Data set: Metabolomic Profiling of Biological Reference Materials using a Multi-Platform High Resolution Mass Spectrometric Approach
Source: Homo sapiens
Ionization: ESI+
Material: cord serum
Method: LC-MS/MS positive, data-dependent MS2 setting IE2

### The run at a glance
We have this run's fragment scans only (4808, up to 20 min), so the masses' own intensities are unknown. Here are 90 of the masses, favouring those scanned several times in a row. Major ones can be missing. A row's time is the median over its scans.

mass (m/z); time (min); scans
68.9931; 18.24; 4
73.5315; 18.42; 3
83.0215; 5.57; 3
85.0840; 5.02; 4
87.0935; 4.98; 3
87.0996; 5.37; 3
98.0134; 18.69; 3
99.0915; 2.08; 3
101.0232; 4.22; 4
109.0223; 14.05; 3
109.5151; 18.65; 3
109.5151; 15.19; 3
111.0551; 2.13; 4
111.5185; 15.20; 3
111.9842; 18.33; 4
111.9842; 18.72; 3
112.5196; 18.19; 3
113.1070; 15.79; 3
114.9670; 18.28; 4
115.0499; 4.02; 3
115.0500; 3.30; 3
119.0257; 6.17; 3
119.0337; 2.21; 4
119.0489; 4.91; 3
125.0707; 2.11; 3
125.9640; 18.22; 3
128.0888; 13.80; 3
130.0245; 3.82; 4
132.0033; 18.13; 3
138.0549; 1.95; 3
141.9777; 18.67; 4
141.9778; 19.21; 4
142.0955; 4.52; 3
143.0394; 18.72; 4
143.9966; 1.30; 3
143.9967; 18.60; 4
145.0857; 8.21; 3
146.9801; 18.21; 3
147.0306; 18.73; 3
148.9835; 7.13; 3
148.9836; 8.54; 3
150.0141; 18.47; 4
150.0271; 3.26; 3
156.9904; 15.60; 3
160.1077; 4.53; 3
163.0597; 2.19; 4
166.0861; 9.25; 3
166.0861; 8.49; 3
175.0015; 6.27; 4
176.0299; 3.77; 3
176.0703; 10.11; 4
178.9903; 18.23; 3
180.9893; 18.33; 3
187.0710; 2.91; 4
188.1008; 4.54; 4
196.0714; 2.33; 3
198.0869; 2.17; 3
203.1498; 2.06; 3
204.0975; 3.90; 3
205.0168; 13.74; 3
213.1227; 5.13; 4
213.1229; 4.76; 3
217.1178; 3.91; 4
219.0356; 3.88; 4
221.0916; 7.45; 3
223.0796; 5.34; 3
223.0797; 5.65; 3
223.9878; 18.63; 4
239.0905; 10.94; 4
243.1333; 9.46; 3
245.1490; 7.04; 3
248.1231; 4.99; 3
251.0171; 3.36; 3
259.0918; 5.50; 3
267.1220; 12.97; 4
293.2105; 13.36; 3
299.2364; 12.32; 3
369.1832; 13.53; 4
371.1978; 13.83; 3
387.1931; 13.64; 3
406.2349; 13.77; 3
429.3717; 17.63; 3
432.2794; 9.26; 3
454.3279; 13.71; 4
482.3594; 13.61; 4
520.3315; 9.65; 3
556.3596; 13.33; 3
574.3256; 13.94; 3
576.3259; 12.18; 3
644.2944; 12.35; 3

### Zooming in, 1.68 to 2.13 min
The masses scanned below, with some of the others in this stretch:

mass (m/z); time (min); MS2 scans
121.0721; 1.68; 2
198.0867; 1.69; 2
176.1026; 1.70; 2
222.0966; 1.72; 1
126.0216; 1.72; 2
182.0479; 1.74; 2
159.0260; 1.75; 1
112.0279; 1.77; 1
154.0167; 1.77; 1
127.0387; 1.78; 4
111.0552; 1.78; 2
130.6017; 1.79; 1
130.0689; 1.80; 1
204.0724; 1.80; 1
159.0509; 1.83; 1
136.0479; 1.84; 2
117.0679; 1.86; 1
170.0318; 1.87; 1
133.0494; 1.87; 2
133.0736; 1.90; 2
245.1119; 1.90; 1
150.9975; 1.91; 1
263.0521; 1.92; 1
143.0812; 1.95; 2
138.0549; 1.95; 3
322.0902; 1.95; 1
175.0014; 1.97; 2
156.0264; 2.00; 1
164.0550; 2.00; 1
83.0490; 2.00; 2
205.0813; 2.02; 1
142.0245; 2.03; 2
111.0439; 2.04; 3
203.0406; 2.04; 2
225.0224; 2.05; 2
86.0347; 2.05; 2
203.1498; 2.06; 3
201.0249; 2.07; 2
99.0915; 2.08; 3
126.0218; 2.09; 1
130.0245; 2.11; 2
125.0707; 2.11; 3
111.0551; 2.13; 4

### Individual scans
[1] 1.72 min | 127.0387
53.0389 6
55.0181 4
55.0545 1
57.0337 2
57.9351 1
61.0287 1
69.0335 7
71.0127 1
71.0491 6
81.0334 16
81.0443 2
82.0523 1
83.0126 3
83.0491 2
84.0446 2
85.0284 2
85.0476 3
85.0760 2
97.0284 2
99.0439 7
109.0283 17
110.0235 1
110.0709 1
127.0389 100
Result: Ion formula C6H7O3+; adduct and structure open. Confidence 1.00.
Annotated peaks:
- 127.0389: precursor
- 109.0283: C6H5O2+ (loss of H2O)
- 99.0439: C5H7O2+ (loss of CO)
- 97.0284: C5H5O2+ (loss of CH2O)
- 85.0284: C4H5O2+ (loss of C2H2O)
- 83.0491: C5H7O+ (loss of CO2)
- 83.0126: C4H3O2+ (loss of C2H4O)
- 81.0334: C5H5O+ (loss of CH2O2)
- 71.0491: C4H7O+ (loss of C2O2)
- 69.0335: C4H5O+ (loss of C2H2O2)
- 61.0287: C2H5O2+ (loss of C4H2O)
- 57.0337: C3H5O+ (loss of C3H2O2)
- 55.0545: C4H7+ (loss of C2O3)
- 55.0181: C3H3O+ (loss of C3H4O2)
- 53.0389: C4H5+ (loss of C2H2O3)

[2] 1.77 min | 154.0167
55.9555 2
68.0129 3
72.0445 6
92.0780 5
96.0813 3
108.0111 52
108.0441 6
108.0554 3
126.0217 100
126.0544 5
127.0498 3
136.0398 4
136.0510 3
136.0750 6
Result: C3H8NO4S+; most likely C3H7NO4S as [M+H]+. No structure assigned. Confidence 0.84.
Annotated peaks:
- 126.0217: C2H8NO3S+ (loss of CO)
- 108.0111: C2H6NO2S+ (loss of CH2O2)
- 72.0445: C3H6NO+ (loss of H2O3S)
Possible structures for C3H7NO4S [M+H]+ (probability):
- 2-formamidoethanesulfonic acid, O=CNCCS(=O)(=O)O (in silico): 0.22
- not listed: 0.78

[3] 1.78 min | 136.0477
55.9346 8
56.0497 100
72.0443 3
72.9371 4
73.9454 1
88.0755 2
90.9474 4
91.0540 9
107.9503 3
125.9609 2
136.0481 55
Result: Ion formula C4H7N3NaO+; adduct and structure open. Another ion of the same compound would help confirm this. Confidence 0.92.
Annotated peaks:
- 136.0481: precursor
- 56.0497: C3H6N+ (loss of CHN2NaO)

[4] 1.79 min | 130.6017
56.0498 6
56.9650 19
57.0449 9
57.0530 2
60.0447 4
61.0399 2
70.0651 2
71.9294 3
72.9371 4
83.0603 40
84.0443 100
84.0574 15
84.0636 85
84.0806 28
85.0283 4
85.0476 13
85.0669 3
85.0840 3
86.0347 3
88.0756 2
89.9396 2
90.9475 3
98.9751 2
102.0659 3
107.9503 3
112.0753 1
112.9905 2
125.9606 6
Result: No confident formula. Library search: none.

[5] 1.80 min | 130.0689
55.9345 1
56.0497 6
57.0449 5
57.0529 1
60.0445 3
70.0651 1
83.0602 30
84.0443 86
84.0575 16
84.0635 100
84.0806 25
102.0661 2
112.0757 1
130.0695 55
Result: Ion formula C5H9N2O2+; adduct and structure open. What was isolated is the M+1 isotope of that ion.

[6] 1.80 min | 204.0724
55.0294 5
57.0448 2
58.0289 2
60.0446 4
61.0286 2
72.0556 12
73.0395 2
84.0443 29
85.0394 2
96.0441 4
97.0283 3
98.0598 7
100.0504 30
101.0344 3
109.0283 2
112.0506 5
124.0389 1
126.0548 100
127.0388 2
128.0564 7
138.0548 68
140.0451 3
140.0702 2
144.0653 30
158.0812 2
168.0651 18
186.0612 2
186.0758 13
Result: Fragments with one fitting formula: 144.0653 C6H10NO3+, 138.0548 C7H8NO2+, 126.0548 C6H8NO2+, 100.0504 C3H6N3O+, 98.0598 C5H8NO+, 84.0443 C4H6NO+, 72.0556 C2H6N3+. No confident formula. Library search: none.

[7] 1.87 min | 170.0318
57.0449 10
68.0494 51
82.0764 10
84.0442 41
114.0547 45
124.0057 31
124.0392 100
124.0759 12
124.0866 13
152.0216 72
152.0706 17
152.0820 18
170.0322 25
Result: Ion formula probably C4H9KN3O2+. Another ion of the same compound would help confirm this.

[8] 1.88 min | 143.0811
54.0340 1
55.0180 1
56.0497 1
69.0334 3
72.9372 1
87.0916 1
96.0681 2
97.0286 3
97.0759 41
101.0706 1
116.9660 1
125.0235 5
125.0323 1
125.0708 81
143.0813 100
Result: C6H11N2O2+; most likely C6H10N2O2 as [M+H]+. No structure assigned. Confidence 0.94.
Annotated peaks:
- 143.0813: precursor
- 125.0708: C6H9N2O+ (loss of H2O)
- 97.0759: C5H9N2+ (loss of CH2O2)
- 97.0286: C5H5O2+ (loss of CH6N2)
Possible structures for C6H10N2O2 [M+H]+ (probability):
- [5-(hydrazinylmethyl)furan-2-yl]methanol, NNCc1ccc(CO)o1: 0.10
- 1-(1-methylimidazol-4-yl)ethane-1,2-diol, Cn1cnc(C(O)CO)c1: 0.09
- not listed: 0.81

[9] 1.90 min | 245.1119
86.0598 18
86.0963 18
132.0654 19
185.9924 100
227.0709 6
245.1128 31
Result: Ion formula probably C10H17N2O5+. A better scan would help confirm this.

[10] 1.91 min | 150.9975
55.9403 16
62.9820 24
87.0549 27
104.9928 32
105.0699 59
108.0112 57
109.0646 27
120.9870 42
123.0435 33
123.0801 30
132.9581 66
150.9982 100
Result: Losses from the precursor: CH2O to 120.9870, CH2O2 to 104.9928. No confident formula. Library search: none.

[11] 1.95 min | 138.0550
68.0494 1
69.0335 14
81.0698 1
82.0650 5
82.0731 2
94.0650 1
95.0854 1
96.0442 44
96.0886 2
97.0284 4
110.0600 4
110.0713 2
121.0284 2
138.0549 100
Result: Ion formula C7H8NO2+; adduct and structure open. Confidence 1.00.
Annotated peaks:
- 138.0549: precursor
- 121.0284: C7H5O2+ (loss of NH3)
- 110.0600: C6H8NO+ (loss of CO)
- 97.0284: C5H5O2+ (loss of C2H3N)
- 96.0442: C5H6NO+ (loss of C2H2O)
- 82.0650: C5H8N+ (loss of C2O2)
- 69.0335: C4H5O+ (loss of C3H3NO)

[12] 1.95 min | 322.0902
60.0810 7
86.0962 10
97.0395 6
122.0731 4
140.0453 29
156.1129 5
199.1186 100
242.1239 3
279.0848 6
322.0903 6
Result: Fragments with one fitting formula: 156.1129 C7H14N3O+, 140.0453 C5H6N3O2+, 97.0395 C4H5N2O+, 86.0962 C5H12N+, 60.0810 C3H10N+. Candidate ion formulas, none certain: C9H17N5O6P+ 0.20. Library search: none.

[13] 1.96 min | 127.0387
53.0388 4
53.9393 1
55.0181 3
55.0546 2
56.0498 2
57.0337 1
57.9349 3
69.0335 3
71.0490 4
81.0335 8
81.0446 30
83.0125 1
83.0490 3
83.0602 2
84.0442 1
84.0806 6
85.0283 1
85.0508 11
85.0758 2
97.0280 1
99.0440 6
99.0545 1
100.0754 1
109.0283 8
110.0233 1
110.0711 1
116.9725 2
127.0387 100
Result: Losses from the precursor: H2O to 109.0283, CO to 99.0440, CH2O2 to 81.0335, C2H2O3 to 53.0388. Fragments with one fitting formula: 109.0283 C6H5O2+, 99.0440 C5H7O2+, 83.0490 C5H7O+, 81.0446 C4H5N2+, 81.0335 C5H5O+, 71.0490 C4H7O+, 69.0335 C4H5O+, 55.0546 C4H7+, 55.0181 C3H3O+, 53.0388 C4H5+. No confident formula. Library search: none.

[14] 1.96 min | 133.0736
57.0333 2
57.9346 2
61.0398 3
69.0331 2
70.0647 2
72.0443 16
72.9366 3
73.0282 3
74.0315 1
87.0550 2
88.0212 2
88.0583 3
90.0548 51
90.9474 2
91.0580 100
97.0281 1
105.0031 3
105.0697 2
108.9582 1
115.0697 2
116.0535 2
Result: Fragments with one fitting formula: 90.0548 C3H8NO2+, 72.0443 C3H6NO+. No confident formula. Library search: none.

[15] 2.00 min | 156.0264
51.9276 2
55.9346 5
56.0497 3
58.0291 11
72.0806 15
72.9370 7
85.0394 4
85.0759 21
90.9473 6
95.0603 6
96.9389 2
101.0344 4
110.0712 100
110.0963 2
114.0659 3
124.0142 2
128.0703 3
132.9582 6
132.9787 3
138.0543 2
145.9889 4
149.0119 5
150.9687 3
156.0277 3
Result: Ion formula probably C4H7NNaO4+. Another ion of the same compound would help confirm this. Some main peaks are unassigned, so the spectrum may be mixed.

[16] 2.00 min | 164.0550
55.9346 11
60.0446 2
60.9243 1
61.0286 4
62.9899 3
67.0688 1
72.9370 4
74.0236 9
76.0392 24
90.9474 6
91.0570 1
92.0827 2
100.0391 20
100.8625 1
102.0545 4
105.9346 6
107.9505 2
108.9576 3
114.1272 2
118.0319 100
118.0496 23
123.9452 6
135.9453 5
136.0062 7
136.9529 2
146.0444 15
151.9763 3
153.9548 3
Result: C5H10NO5+; most likely C5H9NO5 as [M+H]+. No structure assigned.

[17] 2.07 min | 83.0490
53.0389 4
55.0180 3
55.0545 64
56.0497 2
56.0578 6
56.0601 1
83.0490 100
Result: Ion formula C5H7O+; adduct and structure open. May be an in-source fragment. Confidence 1.00.
Annotated peaks:
- 83.0490: precursor
- 55.0545: C4H7+ (loss of CO)
- 55.0180: C3H3O+ (loss of C2H4)
- 53.0389: C4H5+ (loss of CH2O)

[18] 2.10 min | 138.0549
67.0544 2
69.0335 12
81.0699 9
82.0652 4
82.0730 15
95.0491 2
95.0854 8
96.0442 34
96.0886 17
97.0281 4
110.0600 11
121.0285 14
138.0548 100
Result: Ion formula C7H8NO2+; adduct and structure open. A better scan would help confirm this. Confidence 0.94.
Annotated peaks:
- 138.0548: precursor
- 121.0285: C7H5O2+ (loss of NH3)
- 110.0600: C6H8NO+ (loss of CO)
- 97.0281: C5H5O2+ (loss of C2H3N)
- 96.0442: C5H6NO+ (loss of C2H2O)
- 95.0491: C6H7O+ (loss of HNCO)
- 82.0652: C5H8N+ (loss of C2O2)
- 69.0335: C4H5O+ (loss of C3H3NO)
- 67.0544: C5H7+ (loss of C2HNO2)

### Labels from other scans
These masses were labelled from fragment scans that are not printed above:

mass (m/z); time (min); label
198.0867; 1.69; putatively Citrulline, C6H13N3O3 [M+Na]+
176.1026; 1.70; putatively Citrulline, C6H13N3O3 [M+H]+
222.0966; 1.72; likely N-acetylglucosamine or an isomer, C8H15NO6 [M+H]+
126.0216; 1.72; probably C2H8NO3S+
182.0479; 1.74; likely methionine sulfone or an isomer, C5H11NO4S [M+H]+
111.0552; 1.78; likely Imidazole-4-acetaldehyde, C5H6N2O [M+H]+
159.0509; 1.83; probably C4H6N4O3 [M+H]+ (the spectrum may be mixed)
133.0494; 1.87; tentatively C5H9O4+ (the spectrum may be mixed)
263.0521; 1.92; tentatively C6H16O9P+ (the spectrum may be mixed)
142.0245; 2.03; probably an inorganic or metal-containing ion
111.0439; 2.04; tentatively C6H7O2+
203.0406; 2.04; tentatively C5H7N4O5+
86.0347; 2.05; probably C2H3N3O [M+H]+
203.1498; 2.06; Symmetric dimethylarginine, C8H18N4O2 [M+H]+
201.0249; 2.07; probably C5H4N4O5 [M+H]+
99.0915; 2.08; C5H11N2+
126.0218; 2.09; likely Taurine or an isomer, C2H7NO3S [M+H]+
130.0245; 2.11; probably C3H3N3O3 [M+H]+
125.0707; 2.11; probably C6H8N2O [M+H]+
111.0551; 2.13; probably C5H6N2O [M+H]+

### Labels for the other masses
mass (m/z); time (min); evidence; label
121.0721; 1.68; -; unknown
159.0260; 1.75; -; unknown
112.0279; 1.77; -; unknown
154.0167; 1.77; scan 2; probably C3H7NO4S [M+H]+
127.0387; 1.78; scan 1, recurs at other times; C6H7O3+ (perhaps background, or a peak's tail)
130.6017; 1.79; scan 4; unknown
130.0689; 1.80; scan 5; perhaps an isotope peak of C5H9N2O2+
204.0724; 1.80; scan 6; unknown
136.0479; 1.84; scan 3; probably C4H7N3NaO+
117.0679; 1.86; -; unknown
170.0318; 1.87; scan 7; tentatively C4H9KN3O2+
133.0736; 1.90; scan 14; unknown
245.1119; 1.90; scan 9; tentatively C10H17N2O5+
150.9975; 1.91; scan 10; unknown
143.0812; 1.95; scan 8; probably C6H10N2O2 [M+H]+
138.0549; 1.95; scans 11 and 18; C7H8NO2+
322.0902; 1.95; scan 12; unknown
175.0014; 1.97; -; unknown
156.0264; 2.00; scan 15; tentatively C4H7NNaO4+ (the spectrum may be mixed)
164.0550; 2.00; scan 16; probably C5H9NO5 [M+H]+
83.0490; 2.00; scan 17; C5H7O+
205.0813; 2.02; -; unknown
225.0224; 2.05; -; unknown